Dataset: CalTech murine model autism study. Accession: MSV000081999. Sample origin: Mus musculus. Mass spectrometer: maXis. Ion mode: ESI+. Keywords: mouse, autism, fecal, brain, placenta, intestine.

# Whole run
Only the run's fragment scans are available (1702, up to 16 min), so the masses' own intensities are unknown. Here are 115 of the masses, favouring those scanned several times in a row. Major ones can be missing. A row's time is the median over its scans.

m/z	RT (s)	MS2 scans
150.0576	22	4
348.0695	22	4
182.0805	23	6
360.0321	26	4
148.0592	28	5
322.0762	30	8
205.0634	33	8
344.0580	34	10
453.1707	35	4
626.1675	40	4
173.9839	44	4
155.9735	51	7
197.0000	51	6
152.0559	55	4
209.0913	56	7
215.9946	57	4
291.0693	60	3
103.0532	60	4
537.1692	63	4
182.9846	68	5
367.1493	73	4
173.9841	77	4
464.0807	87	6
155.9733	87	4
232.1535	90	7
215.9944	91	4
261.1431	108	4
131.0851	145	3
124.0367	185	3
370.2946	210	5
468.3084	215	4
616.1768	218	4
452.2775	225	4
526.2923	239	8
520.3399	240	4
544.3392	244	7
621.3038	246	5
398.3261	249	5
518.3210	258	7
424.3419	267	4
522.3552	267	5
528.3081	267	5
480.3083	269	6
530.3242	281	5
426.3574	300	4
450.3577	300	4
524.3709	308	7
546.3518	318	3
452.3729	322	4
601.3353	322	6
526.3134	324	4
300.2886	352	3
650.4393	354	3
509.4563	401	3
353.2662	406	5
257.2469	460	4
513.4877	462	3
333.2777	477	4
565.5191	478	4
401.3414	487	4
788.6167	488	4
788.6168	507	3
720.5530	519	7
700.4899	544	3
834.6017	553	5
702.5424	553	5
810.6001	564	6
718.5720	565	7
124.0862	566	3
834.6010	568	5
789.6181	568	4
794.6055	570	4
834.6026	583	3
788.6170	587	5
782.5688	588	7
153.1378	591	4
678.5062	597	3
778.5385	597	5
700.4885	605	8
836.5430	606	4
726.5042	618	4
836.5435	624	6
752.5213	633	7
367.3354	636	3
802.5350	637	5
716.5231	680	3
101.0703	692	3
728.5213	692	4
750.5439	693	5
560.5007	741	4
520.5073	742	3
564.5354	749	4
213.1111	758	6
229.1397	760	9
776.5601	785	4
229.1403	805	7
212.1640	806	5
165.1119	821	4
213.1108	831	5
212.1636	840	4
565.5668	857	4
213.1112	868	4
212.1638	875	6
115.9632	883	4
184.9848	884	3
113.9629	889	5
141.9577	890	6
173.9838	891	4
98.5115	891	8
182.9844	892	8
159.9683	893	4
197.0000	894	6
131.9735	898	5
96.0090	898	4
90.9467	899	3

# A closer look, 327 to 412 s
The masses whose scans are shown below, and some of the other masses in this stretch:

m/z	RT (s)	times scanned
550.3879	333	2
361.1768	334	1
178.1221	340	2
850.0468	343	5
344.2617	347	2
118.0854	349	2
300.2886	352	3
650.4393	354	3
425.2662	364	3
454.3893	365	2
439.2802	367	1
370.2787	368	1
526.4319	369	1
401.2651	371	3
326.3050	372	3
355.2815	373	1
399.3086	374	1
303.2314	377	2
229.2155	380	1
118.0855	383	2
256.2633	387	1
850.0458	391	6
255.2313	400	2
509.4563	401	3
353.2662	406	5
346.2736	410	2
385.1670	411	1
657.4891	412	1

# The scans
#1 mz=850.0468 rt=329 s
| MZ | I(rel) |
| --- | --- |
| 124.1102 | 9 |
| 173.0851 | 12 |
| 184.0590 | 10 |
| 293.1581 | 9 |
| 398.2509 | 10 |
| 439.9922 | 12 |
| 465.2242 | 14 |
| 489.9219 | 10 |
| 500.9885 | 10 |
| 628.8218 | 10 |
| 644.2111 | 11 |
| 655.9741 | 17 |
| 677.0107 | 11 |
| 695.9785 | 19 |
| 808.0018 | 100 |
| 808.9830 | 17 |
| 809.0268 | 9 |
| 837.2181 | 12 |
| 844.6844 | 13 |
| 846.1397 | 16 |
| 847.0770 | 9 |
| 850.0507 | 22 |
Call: Precursor loses C3H6 to 808.0018. Formula: undetermined. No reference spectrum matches.

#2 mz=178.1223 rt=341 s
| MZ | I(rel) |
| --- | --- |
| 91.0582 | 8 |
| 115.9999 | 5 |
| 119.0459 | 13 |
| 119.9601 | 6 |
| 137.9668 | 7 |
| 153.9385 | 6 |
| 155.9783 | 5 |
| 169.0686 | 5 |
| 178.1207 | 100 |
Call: Composition C11H16NO+; not identified further.

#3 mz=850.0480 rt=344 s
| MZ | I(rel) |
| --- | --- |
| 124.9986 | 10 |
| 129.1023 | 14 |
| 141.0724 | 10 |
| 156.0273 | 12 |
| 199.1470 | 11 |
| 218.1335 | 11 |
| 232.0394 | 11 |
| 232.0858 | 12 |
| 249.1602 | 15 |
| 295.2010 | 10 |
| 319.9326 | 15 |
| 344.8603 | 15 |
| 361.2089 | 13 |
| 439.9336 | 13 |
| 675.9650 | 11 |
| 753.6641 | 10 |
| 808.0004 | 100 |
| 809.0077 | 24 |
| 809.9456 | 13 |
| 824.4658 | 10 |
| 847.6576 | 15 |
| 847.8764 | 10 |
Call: Precursor loses C3H6 to 808.0004. Low-mass fragments fit 129.1023 C6H13N2O+. Formula: undetermined. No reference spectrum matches.

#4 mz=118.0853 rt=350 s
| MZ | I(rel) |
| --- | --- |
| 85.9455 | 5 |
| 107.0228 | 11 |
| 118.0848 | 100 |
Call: Tentative composition C5H12NO2+. A better scan would help confirm this.

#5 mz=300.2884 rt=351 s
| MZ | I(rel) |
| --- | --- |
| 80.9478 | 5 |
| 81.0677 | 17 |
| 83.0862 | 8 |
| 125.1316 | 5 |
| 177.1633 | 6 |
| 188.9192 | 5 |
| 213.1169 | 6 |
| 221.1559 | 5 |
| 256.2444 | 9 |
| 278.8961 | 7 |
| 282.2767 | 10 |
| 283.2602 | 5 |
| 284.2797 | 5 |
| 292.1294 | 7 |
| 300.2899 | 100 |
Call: Composition C18H38NO2+; not identified further.

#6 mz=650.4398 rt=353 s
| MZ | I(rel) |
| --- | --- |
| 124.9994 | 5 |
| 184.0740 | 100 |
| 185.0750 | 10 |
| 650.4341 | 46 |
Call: A weak lead: PC 25:1;O, C33H64NO9P, [M+H]+. A better scan would help confirm this. Confidence 0.69.
Fragment ions: 124.9994 C2H6O4P+ | 650.4341 C33H65NO9P+ (precursor)

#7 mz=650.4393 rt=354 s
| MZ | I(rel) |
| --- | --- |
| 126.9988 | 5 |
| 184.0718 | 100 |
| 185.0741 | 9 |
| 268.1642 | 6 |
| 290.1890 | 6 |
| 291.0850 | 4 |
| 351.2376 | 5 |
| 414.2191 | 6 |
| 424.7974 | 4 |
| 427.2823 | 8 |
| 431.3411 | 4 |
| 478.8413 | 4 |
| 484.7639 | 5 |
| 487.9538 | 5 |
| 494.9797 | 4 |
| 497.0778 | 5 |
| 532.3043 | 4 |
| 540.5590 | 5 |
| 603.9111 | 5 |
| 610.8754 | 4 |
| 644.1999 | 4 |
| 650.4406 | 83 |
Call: Likely the lipid PC 25:1;O (C33H64NO9P, [M+H]+). Confidence 0.74.
Fragment ions: 184.0718 C5H15NO4P+ | 290.1890 C21H24N+ | 291.0850 C15H15O6+ | 427.2823 C20H44O7P+ | 650.4406 C33H65NO9P+ (precursor)

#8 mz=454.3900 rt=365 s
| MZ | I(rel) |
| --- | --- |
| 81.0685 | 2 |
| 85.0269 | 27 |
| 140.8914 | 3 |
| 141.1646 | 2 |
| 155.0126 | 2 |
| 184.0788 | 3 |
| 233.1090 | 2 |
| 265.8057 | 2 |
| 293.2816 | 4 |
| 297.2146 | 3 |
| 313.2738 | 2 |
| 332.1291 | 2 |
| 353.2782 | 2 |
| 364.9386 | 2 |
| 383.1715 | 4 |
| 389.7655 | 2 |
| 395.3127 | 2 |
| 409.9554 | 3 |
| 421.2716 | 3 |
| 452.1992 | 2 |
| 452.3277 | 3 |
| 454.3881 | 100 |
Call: Tentative composition C27H52NO4+.

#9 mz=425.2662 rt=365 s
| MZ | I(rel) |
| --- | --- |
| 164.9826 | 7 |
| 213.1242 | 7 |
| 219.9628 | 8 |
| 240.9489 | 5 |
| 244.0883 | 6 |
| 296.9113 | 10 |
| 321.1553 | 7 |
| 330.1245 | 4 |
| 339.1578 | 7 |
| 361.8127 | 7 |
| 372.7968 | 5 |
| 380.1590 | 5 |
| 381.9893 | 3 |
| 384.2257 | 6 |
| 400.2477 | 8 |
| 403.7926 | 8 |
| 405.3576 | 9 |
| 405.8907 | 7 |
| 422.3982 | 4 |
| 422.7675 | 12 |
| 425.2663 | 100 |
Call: Tentative composition C27H37O4+. A better scan would help confirm this.

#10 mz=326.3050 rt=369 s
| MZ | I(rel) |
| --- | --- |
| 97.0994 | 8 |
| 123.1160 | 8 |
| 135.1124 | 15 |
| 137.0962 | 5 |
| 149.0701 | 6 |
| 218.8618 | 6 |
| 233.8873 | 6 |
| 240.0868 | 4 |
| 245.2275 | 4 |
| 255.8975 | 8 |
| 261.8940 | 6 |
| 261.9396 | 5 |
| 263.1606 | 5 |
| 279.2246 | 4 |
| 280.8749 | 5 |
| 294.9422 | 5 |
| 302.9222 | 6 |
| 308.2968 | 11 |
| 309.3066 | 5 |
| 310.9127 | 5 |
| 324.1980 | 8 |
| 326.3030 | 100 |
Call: Composition C20H40NO2+; not identified further.

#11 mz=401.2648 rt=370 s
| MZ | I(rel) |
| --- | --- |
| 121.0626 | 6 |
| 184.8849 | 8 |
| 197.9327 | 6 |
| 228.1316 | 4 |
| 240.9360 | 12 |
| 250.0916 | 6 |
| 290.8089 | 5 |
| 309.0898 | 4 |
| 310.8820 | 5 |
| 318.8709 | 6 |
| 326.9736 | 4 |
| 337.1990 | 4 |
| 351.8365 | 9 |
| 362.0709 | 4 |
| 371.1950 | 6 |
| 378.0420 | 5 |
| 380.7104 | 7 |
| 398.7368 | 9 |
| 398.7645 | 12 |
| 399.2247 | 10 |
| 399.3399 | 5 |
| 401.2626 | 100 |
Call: Composition C23H38NaO4+; not identified further. This ion alone may not settle the call.

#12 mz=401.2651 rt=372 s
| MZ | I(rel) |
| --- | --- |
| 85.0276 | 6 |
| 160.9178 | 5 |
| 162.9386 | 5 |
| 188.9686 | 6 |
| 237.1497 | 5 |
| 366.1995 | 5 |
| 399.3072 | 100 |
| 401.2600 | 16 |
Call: Composition C23H38NaO4+; not identified further. This ion alone may not settle the call. Much of the strong signal is not assigned to this ion.

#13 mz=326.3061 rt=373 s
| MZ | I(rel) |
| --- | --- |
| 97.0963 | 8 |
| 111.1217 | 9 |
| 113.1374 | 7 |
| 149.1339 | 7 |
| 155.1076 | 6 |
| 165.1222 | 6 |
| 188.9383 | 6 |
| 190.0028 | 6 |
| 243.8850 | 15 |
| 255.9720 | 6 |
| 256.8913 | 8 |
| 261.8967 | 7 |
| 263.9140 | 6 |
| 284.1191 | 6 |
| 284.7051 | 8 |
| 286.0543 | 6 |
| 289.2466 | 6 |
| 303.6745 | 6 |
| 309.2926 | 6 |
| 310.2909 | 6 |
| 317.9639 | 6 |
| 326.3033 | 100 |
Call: Tentative composition C20H40NO2+.

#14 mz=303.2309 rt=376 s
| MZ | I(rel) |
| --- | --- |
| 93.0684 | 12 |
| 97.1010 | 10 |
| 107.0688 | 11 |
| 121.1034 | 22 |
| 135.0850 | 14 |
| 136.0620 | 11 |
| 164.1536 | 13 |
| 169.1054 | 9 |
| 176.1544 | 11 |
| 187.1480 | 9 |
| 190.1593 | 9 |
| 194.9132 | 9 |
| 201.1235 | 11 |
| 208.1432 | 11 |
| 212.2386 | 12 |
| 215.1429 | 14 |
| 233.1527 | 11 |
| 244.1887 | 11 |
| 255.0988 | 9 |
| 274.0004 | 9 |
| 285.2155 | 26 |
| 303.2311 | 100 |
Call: Tentative composition C20H31O2+.

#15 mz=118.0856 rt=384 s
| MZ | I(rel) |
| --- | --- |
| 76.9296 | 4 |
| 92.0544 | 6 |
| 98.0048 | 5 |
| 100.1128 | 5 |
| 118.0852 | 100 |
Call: Tentative composition C5H12NO2+.

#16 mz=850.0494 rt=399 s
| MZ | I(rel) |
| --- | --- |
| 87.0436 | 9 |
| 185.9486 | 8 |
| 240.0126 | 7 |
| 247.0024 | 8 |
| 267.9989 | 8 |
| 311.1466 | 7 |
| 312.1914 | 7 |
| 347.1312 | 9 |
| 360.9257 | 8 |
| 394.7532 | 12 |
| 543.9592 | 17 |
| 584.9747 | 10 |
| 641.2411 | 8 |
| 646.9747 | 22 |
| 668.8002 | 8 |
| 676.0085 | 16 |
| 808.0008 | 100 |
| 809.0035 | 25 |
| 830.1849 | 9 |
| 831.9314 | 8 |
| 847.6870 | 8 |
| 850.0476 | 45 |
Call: Precursor loses C3H6 to 808.0008. Low-mass fragments fit 87.0436 C4H7O2+. Formula: undetermined. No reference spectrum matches.

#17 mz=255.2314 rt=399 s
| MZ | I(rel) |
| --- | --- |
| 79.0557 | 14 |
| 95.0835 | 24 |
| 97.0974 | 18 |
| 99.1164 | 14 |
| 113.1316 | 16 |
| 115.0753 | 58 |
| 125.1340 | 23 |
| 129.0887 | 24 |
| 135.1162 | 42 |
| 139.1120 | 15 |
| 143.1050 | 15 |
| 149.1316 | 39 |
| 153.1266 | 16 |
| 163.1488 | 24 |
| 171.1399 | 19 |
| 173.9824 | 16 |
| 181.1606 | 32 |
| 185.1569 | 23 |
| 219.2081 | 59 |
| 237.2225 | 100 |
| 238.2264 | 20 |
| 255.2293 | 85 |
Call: Composition C16H31O2+; not identified further. A better scan would help confirm this.

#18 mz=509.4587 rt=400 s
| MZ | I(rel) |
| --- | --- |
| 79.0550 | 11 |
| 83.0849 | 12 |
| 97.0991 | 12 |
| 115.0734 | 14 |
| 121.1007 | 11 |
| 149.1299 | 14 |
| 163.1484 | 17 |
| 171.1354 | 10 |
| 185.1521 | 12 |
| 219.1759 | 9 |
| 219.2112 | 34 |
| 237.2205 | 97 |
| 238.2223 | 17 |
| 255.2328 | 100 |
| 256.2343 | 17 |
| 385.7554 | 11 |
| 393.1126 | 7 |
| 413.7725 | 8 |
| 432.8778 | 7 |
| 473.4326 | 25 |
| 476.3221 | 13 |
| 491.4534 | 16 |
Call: Composition C32H61O4+; not identified further. A better scan would help confirm this.

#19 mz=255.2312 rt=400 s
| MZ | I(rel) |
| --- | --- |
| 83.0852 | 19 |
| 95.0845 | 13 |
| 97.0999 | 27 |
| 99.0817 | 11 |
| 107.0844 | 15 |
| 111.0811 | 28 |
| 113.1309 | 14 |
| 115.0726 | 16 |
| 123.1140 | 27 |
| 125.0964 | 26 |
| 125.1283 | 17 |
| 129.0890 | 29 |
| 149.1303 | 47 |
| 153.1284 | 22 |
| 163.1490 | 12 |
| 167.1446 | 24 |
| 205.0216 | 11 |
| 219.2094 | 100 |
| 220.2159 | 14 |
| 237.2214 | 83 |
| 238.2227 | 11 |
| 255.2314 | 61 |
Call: Composition C16H31O2+; not identified further. May be an in-source fragment. Confidence 1.00.
Fragment ions: 83.0852 C6H11+ | 95.0845 C7H11+ | 97.0999 C7H13+ | 107.0844 C8H11+ | 111.0811 C7H11O+ | 125.0964 C8H13O+ | 219.2094 C16H27+ | 237.2214 C16H29O+ | 255.2314 C16H31O2+ (precursor)

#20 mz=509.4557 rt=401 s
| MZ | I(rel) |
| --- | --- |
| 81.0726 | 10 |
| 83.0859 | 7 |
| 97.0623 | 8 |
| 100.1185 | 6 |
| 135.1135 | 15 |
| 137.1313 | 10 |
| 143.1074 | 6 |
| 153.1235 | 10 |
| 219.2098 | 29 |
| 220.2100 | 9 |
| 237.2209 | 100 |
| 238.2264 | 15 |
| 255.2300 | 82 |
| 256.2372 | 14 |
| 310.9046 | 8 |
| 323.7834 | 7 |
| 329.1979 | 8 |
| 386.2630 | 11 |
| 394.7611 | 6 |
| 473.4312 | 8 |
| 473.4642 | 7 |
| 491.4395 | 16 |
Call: Composition C32H61O4+; not identified further. Confidence 0.96.
Fragment ions: 83.0859 C6H11+ | 137.1313 C10H17+ | 219.2098 C16H27+ | 237.2209 C16H29O+ | 255.2300 C16H31O2+ | 473.4312 C32H57O2+

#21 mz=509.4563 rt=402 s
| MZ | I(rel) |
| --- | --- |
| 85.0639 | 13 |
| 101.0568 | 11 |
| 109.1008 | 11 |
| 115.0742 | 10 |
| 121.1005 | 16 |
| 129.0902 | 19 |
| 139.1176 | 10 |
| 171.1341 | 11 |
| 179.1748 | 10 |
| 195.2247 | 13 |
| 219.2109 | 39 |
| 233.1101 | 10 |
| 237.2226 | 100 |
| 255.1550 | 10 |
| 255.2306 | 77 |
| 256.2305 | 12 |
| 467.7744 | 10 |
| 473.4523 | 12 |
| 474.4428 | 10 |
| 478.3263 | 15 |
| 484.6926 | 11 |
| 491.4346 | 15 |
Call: Tentative composition C32H61O4+.

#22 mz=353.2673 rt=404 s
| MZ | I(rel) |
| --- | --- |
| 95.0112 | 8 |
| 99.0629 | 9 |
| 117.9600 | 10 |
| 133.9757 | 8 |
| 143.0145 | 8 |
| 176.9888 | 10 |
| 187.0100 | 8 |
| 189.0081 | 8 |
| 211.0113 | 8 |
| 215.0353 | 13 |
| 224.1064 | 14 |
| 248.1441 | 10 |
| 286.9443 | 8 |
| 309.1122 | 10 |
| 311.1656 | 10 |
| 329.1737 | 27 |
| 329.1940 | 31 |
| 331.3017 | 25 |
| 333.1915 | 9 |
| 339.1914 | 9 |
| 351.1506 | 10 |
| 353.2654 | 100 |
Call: Tentative composition C21H37O4+. A better scan would help confirm this. Much of the strong signal is not assigned to this ion.

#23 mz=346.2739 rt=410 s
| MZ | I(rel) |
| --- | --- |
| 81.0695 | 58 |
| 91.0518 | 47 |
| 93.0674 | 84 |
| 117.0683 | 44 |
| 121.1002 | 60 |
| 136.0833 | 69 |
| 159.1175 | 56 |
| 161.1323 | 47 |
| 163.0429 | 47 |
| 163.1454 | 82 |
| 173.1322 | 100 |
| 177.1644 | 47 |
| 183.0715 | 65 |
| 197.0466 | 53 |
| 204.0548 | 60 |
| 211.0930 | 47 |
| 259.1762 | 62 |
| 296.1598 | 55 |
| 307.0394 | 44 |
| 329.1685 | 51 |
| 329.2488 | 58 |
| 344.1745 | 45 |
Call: Tentative composition C22H36NO2+. Much of the strong signal is not assigned to this ion.

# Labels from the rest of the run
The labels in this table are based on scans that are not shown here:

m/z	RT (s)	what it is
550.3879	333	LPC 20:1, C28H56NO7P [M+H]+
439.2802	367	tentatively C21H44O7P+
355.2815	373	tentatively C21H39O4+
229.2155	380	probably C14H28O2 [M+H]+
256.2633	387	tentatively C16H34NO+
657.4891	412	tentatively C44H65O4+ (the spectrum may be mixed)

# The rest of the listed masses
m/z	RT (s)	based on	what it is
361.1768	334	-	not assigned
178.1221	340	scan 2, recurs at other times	probably C11H16NO+ (perhaps background, or a peak's tail)
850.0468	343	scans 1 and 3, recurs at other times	not assigned (perhaps background, or a peak's tail)
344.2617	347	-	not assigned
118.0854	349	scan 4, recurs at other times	tentatively C5H12NO2+ (perhaps background, or a peak's tail)
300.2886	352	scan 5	probably C18H38NO2+
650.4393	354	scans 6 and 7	likely PC 25:1;O, C33H64NO9P [M+H]+
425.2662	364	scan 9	tentatively C27H37O4+
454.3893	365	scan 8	tentatively C27H52NO4+
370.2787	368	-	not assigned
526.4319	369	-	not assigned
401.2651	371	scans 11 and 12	probably C23H38NaO4+
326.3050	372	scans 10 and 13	probably C20H40NO2+
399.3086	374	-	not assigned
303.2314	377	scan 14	tentatively C20H31O2+
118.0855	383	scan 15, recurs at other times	tentatively C5H12NO2+ (perhaps background, or a peak's tail)
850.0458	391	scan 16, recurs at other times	not assigned (perhaps background, or a peak's tail)
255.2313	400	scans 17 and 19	probably C16H31O2+
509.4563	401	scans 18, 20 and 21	probably C32H61O4+
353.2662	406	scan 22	tentatively C21H37O4+ (the spectrum may be mixed)
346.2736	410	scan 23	tentatively C22H36NO2+ (the spectrum may be mixed)
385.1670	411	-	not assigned